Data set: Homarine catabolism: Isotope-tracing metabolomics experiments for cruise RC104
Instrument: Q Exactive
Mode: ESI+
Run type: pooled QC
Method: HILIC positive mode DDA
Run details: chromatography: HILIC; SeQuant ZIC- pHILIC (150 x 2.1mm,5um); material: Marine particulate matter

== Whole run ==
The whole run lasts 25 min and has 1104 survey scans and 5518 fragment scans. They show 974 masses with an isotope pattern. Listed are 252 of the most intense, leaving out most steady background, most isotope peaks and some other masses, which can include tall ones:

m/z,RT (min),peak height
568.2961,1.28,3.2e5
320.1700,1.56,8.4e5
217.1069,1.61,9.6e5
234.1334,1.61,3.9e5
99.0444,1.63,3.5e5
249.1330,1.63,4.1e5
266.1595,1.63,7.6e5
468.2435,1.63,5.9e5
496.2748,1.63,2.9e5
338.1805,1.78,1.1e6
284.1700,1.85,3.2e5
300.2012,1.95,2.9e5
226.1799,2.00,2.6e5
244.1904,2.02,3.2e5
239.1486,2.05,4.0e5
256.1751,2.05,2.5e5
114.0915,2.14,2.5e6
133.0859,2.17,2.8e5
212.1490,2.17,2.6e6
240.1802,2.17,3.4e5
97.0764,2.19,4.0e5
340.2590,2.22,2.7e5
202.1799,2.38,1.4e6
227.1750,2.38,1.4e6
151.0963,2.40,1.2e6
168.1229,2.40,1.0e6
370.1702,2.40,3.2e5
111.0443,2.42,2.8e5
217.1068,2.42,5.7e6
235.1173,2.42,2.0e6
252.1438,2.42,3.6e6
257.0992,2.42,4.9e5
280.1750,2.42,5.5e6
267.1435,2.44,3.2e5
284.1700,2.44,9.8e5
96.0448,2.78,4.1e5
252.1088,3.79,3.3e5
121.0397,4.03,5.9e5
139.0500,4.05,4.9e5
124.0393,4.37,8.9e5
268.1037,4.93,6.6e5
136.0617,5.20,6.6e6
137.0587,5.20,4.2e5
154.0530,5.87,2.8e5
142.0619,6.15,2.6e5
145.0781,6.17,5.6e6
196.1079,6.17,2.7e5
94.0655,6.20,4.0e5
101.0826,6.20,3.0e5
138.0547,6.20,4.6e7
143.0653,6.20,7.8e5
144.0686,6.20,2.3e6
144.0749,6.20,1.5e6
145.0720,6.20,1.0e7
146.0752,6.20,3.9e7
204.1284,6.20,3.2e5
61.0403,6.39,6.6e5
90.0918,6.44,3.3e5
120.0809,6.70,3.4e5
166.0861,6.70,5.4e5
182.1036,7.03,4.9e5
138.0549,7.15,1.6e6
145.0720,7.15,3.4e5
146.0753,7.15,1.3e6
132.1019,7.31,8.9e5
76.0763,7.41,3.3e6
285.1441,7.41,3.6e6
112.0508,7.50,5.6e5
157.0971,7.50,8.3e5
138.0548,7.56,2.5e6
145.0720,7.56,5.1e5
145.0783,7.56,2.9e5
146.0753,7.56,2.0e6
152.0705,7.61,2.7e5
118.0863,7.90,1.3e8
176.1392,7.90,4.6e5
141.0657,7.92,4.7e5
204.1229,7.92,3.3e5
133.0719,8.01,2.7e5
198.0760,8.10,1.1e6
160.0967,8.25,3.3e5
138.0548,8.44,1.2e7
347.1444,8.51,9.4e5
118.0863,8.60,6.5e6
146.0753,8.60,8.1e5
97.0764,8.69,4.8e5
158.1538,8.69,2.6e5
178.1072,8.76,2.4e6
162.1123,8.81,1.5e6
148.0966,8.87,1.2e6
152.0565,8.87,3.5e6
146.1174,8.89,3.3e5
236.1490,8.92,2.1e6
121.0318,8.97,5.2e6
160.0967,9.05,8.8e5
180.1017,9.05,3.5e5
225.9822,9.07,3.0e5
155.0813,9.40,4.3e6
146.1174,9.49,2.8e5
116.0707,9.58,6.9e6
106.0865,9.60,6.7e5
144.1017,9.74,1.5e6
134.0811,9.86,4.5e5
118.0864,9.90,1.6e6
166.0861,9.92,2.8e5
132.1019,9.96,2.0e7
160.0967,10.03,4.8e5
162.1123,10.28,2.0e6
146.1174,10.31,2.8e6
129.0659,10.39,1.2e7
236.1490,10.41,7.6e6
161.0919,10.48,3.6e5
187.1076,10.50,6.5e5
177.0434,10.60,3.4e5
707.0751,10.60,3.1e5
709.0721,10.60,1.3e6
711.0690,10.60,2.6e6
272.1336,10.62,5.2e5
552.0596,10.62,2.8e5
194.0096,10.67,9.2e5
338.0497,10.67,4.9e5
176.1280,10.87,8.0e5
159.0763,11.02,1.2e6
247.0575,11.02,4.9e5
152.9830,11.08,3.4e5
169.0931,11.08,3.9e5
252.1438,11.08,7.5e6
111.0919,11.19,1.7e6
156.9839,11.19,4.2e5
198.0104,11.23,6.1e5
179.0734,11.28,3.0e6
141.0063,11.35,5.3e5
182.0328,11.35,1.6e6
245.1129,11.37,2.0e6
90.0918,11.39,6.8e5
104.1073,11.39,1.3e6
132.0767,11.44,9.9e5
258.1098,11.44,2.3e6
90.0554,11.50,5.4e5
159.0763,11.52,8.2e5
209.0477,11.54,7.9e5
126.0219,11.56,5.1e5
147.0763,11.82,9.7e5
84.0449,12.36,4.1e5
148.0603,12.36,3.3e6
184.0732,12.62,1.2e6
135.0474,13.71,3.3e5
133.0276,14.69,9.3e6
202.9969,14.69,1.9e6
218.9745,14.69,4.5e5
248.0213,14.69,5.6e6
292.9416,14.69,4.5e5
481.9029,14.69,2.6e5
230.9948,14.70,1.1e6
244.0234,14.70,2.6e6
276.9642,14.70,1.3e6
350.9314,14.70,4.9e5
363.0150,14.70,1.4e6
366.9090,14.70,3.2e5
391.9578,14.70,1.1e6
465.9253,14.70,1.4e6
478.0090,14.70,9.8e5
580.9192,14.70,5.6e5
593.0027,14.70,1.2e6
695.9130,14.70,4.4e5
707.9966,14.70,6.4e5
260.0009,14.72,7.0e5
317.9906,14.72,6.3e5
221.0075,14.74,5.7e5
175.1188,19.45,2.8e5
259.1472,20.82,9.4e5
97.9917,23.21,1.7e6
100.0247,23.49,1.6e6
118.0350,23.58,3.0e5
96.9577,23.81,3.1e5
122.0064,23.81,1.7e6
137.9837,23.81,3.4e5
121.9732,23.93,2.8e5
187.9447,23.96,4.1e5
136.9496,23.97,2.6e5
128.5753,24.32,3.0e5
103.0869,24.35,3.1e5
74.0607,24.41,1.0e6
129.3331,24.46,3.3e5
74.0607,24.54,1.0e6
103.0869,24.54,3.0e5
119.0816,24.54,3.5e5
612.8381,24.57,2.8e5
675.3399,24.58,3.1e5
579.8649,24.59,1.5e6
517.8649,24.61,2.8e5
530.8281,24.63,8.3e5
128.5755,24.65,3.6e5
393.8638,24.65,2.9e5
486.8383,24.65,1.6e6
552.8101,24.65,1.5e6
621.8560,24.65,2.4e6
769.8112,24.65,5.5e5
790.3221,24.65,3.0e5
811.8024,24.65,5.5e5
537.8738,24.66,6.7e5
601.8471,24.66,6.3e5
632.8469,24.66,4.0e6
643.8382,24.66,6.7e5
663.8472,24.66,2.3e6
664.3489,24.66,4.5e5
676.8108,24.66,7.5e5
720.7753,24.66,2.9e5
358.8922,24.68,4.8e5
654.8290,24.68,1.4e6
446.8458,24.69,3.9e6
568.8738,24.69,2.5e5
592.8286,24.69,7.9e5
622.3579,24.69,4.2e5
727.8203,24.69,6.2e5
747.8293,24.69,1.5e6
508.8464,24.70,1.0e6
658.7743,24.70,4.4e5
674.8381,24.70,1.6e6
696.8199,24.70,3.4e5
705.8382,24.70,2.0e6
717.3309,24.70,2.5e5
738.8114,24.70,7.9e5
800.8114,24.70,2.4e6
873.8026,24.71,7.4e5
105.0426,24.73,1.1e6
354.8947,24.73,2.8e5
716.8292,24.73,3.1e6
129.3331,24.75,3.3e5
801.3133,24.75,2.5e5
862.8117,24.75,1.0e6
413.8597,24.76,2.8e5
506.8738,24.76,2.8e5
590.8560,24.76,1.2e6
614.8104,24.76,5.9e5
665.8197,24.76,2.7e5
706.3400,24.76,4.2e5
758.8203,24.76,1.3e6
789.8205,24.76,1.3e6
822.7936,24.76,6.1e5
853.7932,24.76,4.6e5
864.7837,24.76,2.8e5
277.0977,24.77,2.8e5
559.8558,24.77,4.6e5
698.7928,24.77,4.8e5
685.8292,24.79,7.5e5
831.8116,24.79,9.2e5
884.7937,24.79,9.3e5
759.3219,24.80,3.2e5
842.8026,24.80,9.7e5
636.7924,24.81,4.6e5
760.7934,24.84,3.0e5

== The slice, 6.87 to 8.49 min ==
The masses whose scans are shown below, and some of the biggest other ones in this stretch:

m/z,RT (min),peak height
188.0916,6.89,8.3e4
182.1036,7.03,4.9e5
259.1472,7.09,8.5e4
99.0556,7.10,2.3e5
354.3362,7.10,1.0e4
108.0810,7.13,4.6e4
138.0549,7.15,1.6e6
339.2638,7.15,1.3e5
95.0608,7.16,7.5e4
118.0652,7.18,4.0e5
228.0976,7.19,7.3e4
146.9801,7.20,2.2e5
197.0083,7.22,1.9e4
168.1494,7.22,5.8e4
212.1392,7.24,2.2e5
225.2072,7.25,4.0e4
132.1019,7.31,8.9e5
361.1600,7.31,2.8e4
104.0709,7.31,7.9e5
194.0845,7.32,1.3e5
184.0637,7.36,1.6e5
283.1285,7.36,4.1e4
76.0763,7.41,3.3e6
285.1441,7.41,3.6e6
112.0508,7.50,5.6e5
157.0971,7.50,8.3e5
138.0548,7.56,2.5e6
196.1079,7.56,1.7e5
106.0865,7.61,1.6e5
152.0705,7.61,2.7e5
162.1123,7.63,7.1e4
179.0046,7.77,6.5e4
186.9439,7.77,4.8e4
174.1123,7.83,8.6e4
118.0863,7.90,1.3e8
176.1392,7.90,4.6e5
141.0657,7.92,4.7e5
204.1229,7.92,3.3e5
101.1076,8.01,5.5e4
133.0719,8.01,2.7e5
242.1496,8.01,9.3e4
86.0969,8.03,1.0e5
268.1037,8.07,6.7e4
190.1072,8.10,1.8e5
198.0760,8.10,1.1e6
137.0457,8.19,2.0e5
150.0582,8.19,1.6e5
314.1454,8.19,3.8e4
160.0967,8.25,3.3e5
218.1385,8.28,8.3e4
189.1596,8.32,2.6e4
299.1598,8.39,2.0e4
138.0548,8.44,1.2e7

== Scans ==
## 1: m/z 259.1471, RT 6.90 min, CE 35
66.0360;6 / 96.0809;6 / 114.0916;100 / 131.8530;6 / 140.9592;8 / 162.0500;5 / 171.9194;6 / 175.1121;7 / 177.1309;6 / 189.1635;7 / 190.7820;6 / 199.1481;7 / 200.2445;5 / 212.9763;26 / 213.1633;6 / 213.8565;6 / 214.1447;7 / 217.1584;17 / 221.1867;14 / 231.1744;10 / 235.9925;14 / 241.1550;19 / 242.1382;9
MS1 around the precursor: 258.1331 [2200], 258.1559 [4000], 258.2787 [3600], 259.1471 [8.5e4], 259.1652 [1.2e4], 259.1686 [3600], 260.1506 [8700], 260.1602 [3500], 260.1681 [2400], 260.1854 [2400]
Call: Small ions: 114.0916 C6H12NO+, 96.0809 C6H10N+. No confident formula. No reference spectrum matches.

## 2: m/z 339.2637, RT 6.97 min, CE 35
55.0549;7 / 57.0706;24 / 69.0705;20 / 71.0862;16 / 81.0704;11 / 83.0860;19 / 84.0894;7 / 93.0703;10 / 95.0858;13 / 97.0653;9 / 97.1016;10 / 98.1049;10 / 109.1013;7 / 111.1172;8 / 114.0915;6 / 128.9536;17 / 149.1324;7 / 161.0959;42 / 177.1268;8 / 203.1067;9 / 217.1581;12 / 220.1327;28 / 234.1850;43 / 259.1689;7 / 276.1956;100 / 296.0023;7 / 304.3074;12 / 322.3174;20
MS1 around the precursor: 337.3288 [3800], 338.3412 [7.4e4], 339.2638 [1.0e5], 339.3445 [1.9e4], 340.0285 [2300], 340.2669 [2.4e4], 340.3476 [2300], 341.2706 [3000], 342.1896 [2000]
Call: Small ions: 149.1324 C11H17+, 114.0915 C6H12NO+, 111.1172 C8H15+, 109.1013 C8H13+, 97.1016 C7H13+, 97.0653 C6H9O+, 95.0858 C7H11+, 93.0703 C7H9+, 83.0860 C6H11+, 81.0704 C6H9+, 71.0862 C5H11+. No confident formula. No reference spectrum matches.

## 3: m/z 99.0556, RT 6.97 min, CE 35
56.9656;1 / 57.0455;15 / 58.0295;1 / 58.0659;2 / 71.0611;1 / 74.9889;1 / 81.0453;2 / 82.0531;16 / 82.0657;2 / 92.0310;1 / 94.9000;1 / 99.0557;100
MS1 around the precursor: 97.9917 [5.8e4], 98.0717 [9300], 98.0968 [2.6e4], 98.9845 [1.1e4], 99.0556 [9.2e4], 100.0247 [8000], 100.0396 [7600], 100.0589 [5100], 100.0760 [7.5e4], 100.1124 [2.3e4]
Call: Best ion formula, uncertain: C4H7N2O+.
Annotated peaks:
99.0557 = C4H7N2O+ precursor
81.0453 = C4H5N2+
71.0611 = C3H7N2+
58.0295 = C2H4NO+
57.0455 = C2H5N2+

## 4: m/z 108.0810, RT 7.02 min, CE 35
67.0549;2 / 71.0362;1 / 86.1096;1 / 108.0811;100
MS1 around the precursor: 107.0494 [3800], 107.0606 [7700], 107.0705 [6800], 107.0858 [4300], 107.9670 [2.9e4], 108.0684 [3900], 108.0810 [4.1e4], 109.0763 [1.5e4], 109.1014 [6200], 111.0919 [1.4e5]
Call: Best ion formula, uncertain: C7H10N+.

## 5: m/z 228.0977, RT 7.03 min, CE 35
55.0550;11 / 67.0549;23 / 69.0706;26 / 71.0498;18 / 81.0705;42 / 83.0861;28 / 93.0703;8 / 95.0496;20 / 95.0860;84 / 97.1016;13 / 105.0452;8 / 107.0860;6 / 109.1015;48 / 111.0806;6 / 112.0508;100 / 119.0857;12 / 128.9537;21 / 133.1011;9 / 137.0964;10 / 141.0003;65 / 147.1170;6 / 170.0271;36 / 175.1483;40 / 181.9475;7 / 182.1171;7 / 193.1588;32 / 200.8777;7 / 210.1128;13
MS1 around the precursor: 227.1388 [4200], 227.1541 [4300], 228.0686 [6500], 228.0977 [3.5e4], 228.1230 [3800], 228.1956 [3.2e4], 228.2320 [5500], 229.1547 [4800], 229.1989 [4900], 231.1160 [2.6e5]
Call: Tentatively Deoxycytidine, N=c1ccn(C2CC(O)C(CO)O2)c(O)n1 or a related isomer (C9H13N3O4, [M+H]+). The spectrum may be mixed.
Annotated peaks:
112.0508 = C4H6N3O+
111.0806 = C7H11O+
109.1015 = C8H13+
107.0860 = C8H11+
105.0452 = C6H5N2+
97.1016 = C7H13+
95.0860 = C7H11+
95.0496 = C6H7O+
93.0703 = C7H9+
83.0861 = C6H11+
81.0705 = C6H9+
71.0498 = C4H7O+
69.0706 = C5H9+
67.0549 = C5H7+
55.0550 = C4H7+
Structure candidates for C9H13N3O4 [M+H]+, most likely first:
Deoxycytidine, N=c1ccn(C2CC(O)C(CO)O2)c(O)n1: 35%
CC1OC(n2ccc(N)nc2=O)C(O)C1O: 4%
Pentopyranine-C, N=c1ccn(C2OCC(O)CC2O)c(O)n1: 3%
none of these: 58%

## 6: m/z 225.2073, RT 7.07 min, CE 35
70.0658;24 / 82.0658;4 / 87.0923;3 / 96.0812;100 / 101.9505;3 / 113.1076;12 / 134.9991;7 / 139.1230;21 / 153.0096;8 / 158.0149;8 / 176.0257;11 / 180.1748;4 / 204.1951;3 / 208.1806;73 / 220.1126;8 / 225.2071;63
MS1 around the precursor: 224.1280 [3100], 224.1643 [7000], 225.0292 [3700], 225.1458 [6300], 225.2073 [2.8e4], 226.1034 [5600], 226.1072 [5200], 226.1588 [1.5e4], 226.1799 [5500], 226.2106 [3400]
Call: Likely formula C12H24N4 ([M+H]+, ion C12H25N4+).
Annotated peaks:
225.2071 = C12H25N4+ precursor
208.1806 = C12H22N3+
139.1230 = C8H15N2+
113.1076 = C6H13N2+
96.0812 = C6H10N+
70.0658 = C4H8N+
Structure candidates for C12H24N4 [M+H]+, most likely first:
CC1CC2NC(C)NC3NC(C)CC(N1)C23: 14%
5,12-dimethyl-1,4,8,11-tetrazacyclotetradeca-4,11-diene, CC1=NCCNCCC(C)=NCCNCC1: 10%
CC1CC2NC(C)CC3NC(C)CC(N1)N32: 4%
none of these: 72%

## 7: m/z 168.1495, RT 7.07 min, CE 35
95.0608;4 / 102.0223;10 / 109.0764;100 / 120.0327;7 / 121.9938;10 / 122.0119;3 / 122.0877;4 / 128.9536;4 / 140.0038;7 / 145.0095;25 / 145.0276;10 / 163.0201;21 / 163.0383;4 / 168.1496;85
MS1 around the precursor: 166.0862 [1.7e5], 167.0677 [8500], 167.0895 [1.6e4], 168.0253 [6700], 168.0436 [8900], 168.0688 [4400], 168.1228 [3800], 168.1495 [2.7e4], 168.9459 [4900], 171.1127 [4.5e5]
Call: Likely formula C9H17N3 ([M+H]+, ion C9H18N3+). The spectrum may be mixed.
Annotated peaks:
168.1496 = C9H18N3+ precursor
109.0764 = C6H9N2+
Structure candidates for C9H17N3 [M+H]+, most likely first:
N-[2-(1H-imidazol-5-yl)ethyl]-N-methylpropan-2-amine, CC(C)N(C)CCc1cnc[nH]1: 7%
N-[2-(1H-imidazol-5-yl)ethyl]-N-methylpropan-1-amine, CCCN(C)CCc1cnc[nH]1: 6%
none of these: 87%

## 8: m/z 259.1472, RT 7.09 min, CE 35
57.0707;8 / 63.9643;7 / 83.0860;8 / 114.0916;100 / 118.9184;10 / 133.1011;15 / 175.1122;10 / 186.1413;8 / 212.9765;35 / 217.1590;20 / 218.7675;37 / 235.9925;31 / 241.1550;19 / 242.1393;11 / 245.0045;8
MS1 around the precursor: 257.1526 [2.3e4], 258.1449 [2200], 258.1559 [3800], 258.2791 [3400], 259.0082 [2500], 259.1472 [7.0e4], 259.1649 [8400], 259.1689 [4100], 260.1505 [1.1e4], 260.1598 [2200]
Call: Small ions: 133.1011 C10H13+, 114.0916 C6H12NO+, 83.0860 C6H11+. No confident formula. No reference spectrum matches.

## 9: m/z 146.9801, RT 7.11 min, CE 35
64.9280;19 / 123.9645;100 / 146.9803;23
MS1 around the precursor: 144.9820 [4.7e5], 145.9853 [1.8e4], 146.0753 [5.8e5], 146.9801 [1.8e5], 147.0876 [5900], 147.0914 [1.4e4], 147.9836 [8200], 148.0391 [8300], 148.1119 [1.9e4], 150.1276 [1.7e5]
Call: Likely magnesium adduct ion: MgC2H4N2O2Cl+.

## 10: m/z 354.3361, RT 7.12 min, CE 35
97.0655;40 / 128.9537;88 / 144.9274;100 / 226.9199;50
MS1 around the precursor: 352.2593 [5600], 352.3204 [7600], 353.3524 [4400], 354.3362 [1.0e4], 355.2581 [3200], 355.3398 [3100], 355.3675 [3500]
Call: Best ion formula, uncertain: C22H44NO2+. Much of the strong signal is not assigned to this ion.

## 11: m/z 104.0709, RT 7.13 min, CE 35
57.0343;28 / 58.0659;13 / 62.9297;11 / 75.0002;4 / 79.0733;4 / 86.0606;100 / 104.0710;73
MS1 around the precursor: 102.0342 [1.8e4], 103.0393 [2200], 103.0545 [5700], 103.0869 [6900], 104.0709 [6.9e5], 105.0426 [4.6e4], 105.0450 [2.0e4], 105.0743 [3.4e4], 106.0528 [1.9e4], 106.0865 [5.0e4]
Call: [M+H]+ of C4H9NO2, probably 3-aminoisobutanoic acid, CC(CN)C(=O)O.
Annotated peaks:
104.0710 = C4H10NO2+ precursor
86.0606 = C4H8NO+
58.0659 = C3H8N+
57.0343 = C3H5O+
Structure candidates for C4H9NO2 [M+H]+, most likely first:
3-aminoisobutanoic acid, CC(CN)C(=O)O: 80%
none of these: 20%

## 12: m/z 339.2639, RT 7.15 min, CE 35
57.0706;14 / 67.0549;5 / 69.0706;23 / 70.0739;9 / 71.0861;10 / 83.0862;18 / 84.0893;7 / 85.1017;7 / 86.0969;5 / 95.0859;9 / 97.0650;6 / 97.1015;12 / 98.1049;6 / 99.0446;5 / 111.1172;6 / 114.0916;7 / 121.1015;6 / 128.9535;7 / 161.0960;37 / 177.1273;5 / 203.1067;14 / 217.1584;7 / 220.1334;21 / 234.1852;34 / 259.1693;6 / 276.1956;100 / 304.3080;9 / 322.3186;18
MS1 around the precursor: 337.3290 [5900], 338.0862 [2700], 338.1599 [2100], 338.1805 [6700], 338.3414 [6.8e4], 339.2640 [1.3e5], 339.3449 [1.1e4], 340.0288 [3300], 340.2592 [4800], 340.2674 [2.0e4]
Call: Small ions: 161.0960 C11H13O+, 121.1015 C9H13+, 114.0916 C6H12NO+, 111.1172 C8H15+, 97.1015 C7H13+, 97.0650 C6H9O+, 95.0859 C7H11+, 86.0969 C5H12N+, 85.1017 C6H13+, 83.0862 C6H11+, 71.0861 C5H11+. No confident formula. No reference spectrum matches.

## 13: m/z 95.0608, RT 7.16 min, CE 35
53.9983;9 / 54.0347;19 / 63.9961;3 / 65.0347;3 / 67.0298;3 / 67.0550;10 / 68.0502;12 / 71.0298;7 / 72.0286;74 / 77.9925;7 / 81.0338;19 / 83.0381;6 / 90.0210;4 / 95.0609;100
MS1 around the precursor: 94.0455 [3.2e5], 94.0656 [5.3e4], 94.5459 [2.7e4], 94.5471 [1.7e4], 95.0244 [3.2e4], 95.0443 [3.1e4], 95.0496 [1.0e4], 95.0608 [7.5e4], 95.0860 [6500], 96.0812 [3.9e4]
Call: No confident formula. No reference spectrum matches. The spectrum may be mixed.

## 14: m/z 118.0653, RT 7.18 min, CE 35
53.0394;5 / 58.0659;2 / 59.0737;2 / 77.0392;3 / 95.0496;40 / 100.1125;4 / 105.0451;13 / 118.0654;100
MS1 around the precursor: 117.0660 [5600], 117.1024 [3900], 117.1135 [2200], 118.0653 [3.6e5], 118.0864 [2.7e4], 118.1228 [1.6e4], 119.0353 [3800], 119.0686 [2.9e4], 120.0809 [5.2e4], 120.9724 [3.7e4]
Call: Best ion formula, uncertain: C8H8N+.

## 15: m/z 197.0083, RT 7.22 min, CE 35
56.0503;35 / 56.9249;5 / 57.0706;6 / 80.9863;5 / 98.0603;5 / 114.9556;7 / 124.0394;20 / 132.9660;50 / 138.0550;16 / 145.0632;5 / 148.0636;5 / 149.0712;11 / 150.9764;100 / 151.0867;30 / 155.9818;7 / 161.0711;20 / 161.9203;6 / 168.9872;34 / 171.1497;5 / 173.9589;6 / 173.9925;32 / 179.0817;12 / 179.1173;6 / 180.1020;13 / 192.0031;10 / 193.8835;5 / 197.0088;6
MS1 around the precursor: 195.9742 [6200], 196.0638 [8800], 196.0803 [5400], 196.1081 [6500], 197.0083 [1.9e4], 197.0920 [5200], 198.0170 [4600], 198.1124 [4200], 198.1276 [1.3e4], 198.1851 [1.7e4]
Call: Reads as inorganic or metal-containing ion. A better scan would help confirm this.

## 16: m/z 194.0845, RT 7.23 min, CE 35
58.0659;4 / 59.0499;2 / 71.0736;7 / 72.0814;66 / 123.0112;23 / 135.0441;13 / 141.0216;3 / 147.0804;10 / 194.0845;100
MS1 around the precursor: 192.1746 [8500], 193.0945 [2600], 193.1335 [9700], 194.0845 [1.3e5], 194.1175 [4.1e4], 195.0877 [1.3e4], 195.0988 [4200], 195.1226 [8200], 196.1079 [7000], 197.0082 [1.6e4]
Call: Best ion formula, uncertain: C7H16NO3S+.
Annotated peaks:
194.0845 = C7H16NO3S+ precursor
123.0112 = C3H7O3S+
72.0814 = C4H10N+
58.0659 = C3H8N+

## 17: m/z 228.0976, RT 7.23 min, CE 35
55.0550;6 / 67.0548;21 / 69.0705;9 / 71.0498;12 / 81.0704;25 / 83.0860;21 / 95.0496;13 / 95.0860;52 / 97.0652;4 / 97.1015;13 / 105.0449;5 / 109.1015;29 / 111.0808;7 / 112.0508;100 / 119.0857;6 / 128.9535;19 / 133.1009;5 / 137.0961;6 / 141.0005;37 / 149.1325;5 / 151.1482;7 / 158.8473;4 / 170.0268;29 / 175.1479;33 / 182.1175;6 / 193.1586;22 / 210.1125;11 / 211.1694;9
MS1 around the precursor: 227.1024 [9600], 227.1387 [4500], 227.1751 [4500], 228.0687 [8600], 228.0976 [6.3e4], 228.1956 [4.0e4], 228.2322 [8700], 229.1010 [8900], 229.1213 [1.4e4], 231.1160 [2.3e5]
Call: Tentatively Deoxycytidine, N=c1ccn(C2CC(O)C(CO)O2)c(O)n1 or a related isomer (C9H13N3O4, [M+H]+).
Annotated peaks:
112.0508 = C4H6N3O+
111.0808 = C7H11O+
109.1015 = C8H13+
105.0449 = C6H5N2+
97.1015 = C7H13+
97.0652 = C6H9O+
95.0860 = C7H11+
95.0496 = C6H7O+
83.0860 = C6H11+
81.0704 = C6H9+
71.0498 = C4H7O+
69.0705 = C5H9+
67.0548 = C5H7+
55.0550 = C4H7+
Structure candidates for C9H13N3O4 [M+H]+, most likely first:
Deoxycytidine, N=c1ccn(C2CC(O)C(CO)O2)c(O)n1: 35%
CC1OC(n2ccc(N)nc2=O)C(O)C1O: 4%
Pentopyranine-C, N=c1ccn(C2OCC(O)CC2O)c(O)n1: 3%
none of these: 58%

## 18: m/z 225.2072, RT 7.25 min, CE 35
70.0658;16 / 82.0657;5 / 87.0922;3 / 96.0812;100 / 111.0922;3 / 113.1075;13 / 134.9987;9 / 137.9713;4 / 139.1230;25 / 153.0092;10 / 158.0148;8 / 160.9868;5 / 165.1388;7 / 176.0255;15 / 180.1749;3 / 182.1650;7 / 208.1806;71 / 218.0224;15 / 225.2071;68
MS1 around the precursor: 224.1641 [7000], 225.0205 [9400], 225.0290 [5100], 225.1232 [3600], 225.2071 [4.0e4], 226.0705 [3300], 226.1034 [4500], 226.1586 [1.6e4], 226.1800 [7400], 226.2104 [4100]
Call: Likely formula C12H24N4 ([M+H]+, ion C12H25N4+).
Annotated peaks:
225.2071 = C12H25N4+ precursor
208.1806 = C12H22N3+
182.1650 = C10H20N3+
165.1388 = C10H17N2+
139.1230 = C8H15N2+
113.1075 = C6H13N2+
96.0812 = C6H10N+
82.0657 = C5H8N+
70.0658 = C4H8N+
Structure candidates for C12H24N4 [M+H]+, most likely first:
CC1CC2NC(C)NC3NC(C)CC(N1)C23: 14%
5,12-dimethyl-1,4,8,11-tetrazacyclotetradeca-4,11-diene, CC1=NCCNCCC(C)=NCCNCC1: 10%
CC1CC2NC(C)CC3NC(C)CC(N1)N32: 4%
none of these: 72%

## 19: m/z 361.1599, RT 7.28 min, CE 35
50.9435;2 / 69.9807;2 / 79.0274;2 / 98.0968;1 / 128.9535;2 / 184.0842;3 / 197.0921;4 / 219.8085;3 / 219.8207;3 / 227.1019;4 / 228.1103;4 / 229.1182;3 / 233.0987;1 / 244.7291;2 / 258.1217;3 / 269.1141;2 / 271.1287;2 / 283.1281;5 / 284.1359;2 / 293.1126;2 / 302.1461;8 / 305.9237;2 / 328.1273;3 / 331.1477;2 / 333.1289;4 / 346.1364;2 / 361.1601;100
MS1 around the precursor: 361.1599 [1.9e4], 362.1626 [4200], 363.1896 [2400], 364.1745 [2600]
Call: Best ion formula, uncertain: C15H25N2O8+.

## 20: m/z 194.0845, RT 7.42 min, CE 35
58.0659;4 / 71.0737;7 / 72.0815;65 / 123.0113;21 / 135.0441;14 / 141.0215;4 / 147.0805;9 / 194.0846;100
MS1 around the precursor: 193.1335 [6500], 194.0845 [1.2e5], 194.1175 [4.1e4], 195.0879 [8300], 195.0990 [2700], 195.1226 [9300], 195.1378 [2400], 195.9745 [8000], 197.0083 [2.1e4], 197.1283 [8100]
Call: Best ion formula, uncertain: C7H16NO3S+.
Annotated peaks:
194.0846 = C7H16NO3S+ precursor
123.0113 = C3H7O3S+
72.0815 = C4H10N+
58.0659 = C3H8N+

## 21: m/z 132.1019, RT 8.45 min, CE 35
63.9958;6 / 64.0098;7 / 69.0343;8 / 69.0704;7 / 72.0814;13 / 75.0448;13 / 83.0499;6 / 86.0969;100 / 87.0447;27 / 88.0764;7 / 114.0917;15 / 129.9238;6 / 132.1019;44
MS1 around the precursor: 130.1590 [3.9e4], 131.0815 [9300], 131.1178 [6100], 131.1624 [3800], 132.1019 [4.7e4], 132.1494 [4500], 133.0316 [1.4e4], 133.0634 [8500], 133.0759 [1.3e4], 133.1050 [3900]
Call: Likely formula C6H13NO2 ([M+H]+, ion C6H14NO2+).
Annotated peaks:
132.1019 = C6H14NO2+ precursor
114.0917 = C6H12NO+
88.0764 = C4H10NO+
87.0447 = C4H7O2+
86.0969 = C5H12N+
83.0499 = C5H7O+
75.0448 = C3H7O2+
72.0814 = C4H10N+
69.0704 = C5H9+
69.0343 = C4H5O+

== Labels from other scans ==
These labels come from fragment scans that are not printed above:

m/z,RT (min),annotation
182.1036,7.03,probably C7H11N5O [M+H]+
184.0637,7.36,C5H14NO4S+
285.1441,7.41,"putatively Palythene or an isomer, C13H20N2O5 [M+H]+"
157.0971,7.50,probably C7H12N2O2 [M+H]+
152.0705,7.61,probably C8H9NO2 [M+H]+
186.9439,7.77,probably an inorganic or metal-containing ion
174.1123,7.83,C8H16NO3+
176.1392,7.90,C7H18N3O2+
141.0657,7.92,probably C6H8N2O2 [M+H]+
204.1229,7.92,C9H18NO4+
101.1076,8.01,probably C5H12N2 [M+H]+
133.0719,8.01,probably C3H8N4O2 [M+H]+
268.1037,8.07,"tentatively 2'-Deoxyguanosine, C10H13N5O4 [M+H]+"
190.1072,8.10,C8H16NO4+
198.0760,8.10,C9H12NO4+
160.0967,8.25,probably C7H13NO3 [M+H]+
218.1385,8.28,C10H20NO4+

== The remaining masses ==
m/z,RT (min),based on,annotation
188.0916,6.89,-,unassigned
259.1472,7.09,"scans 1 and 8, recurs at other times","unassigned (perhaps background, or a peak's tail)"
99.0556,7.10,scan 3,tentatively C4H7N2O+
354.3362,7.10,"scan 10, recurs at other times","tentatively C22H44NO2+ (the spectrum may be mixed) (perhaps background, or a peak's tail)"
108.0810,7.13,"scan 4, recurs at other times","tentatively C7H10N+ (perhaps background, or a peak's tail)"
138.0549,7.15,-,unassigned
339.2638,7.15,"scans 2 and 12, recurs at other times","unassigned (perhaps background, or a peak's tail)"
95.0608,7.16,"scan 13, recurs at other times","unassigned (perhaps background, or a peak's tail)"
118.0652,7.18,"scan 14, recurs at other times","tentatively C8H8N+ (perhaps background, or a peak's tail)"
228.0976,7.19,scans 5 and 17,"tentatively Deoxycytidine or an isomer, C9H13N3O4 [M+H]+ (the spectrum may be mixed)"
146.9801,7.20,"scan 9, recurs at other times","probably a magnesium adduct ion (perhaps background, or a peak's tail)"
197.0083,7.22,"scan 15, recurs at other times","probably an inorganic or metal-containing ion (perhaps background, or a peak's tail)"
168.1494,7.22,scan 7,probably C9H17N3 [M+H]+ (the spectrum may be mixed)
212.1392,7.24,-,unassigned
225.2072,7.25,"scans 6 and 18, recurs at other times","probably C12H24N4 [M+H]+ (perhaps background, or a peak's tail)"
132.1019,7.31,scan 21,probably C6H13NO2 [M+H]+
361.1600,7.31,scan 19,tentatively C15H25N2O8+
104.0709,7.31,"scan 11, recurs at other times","likely 3-aminoisobutanoic acid, C4H9NO2 [M+H]+ (perhaps background, or a peak's tail)"
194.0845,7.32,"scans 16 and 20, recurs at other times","tentatively C7H16NO3S+ (perhaps background, or a peak's tail)"
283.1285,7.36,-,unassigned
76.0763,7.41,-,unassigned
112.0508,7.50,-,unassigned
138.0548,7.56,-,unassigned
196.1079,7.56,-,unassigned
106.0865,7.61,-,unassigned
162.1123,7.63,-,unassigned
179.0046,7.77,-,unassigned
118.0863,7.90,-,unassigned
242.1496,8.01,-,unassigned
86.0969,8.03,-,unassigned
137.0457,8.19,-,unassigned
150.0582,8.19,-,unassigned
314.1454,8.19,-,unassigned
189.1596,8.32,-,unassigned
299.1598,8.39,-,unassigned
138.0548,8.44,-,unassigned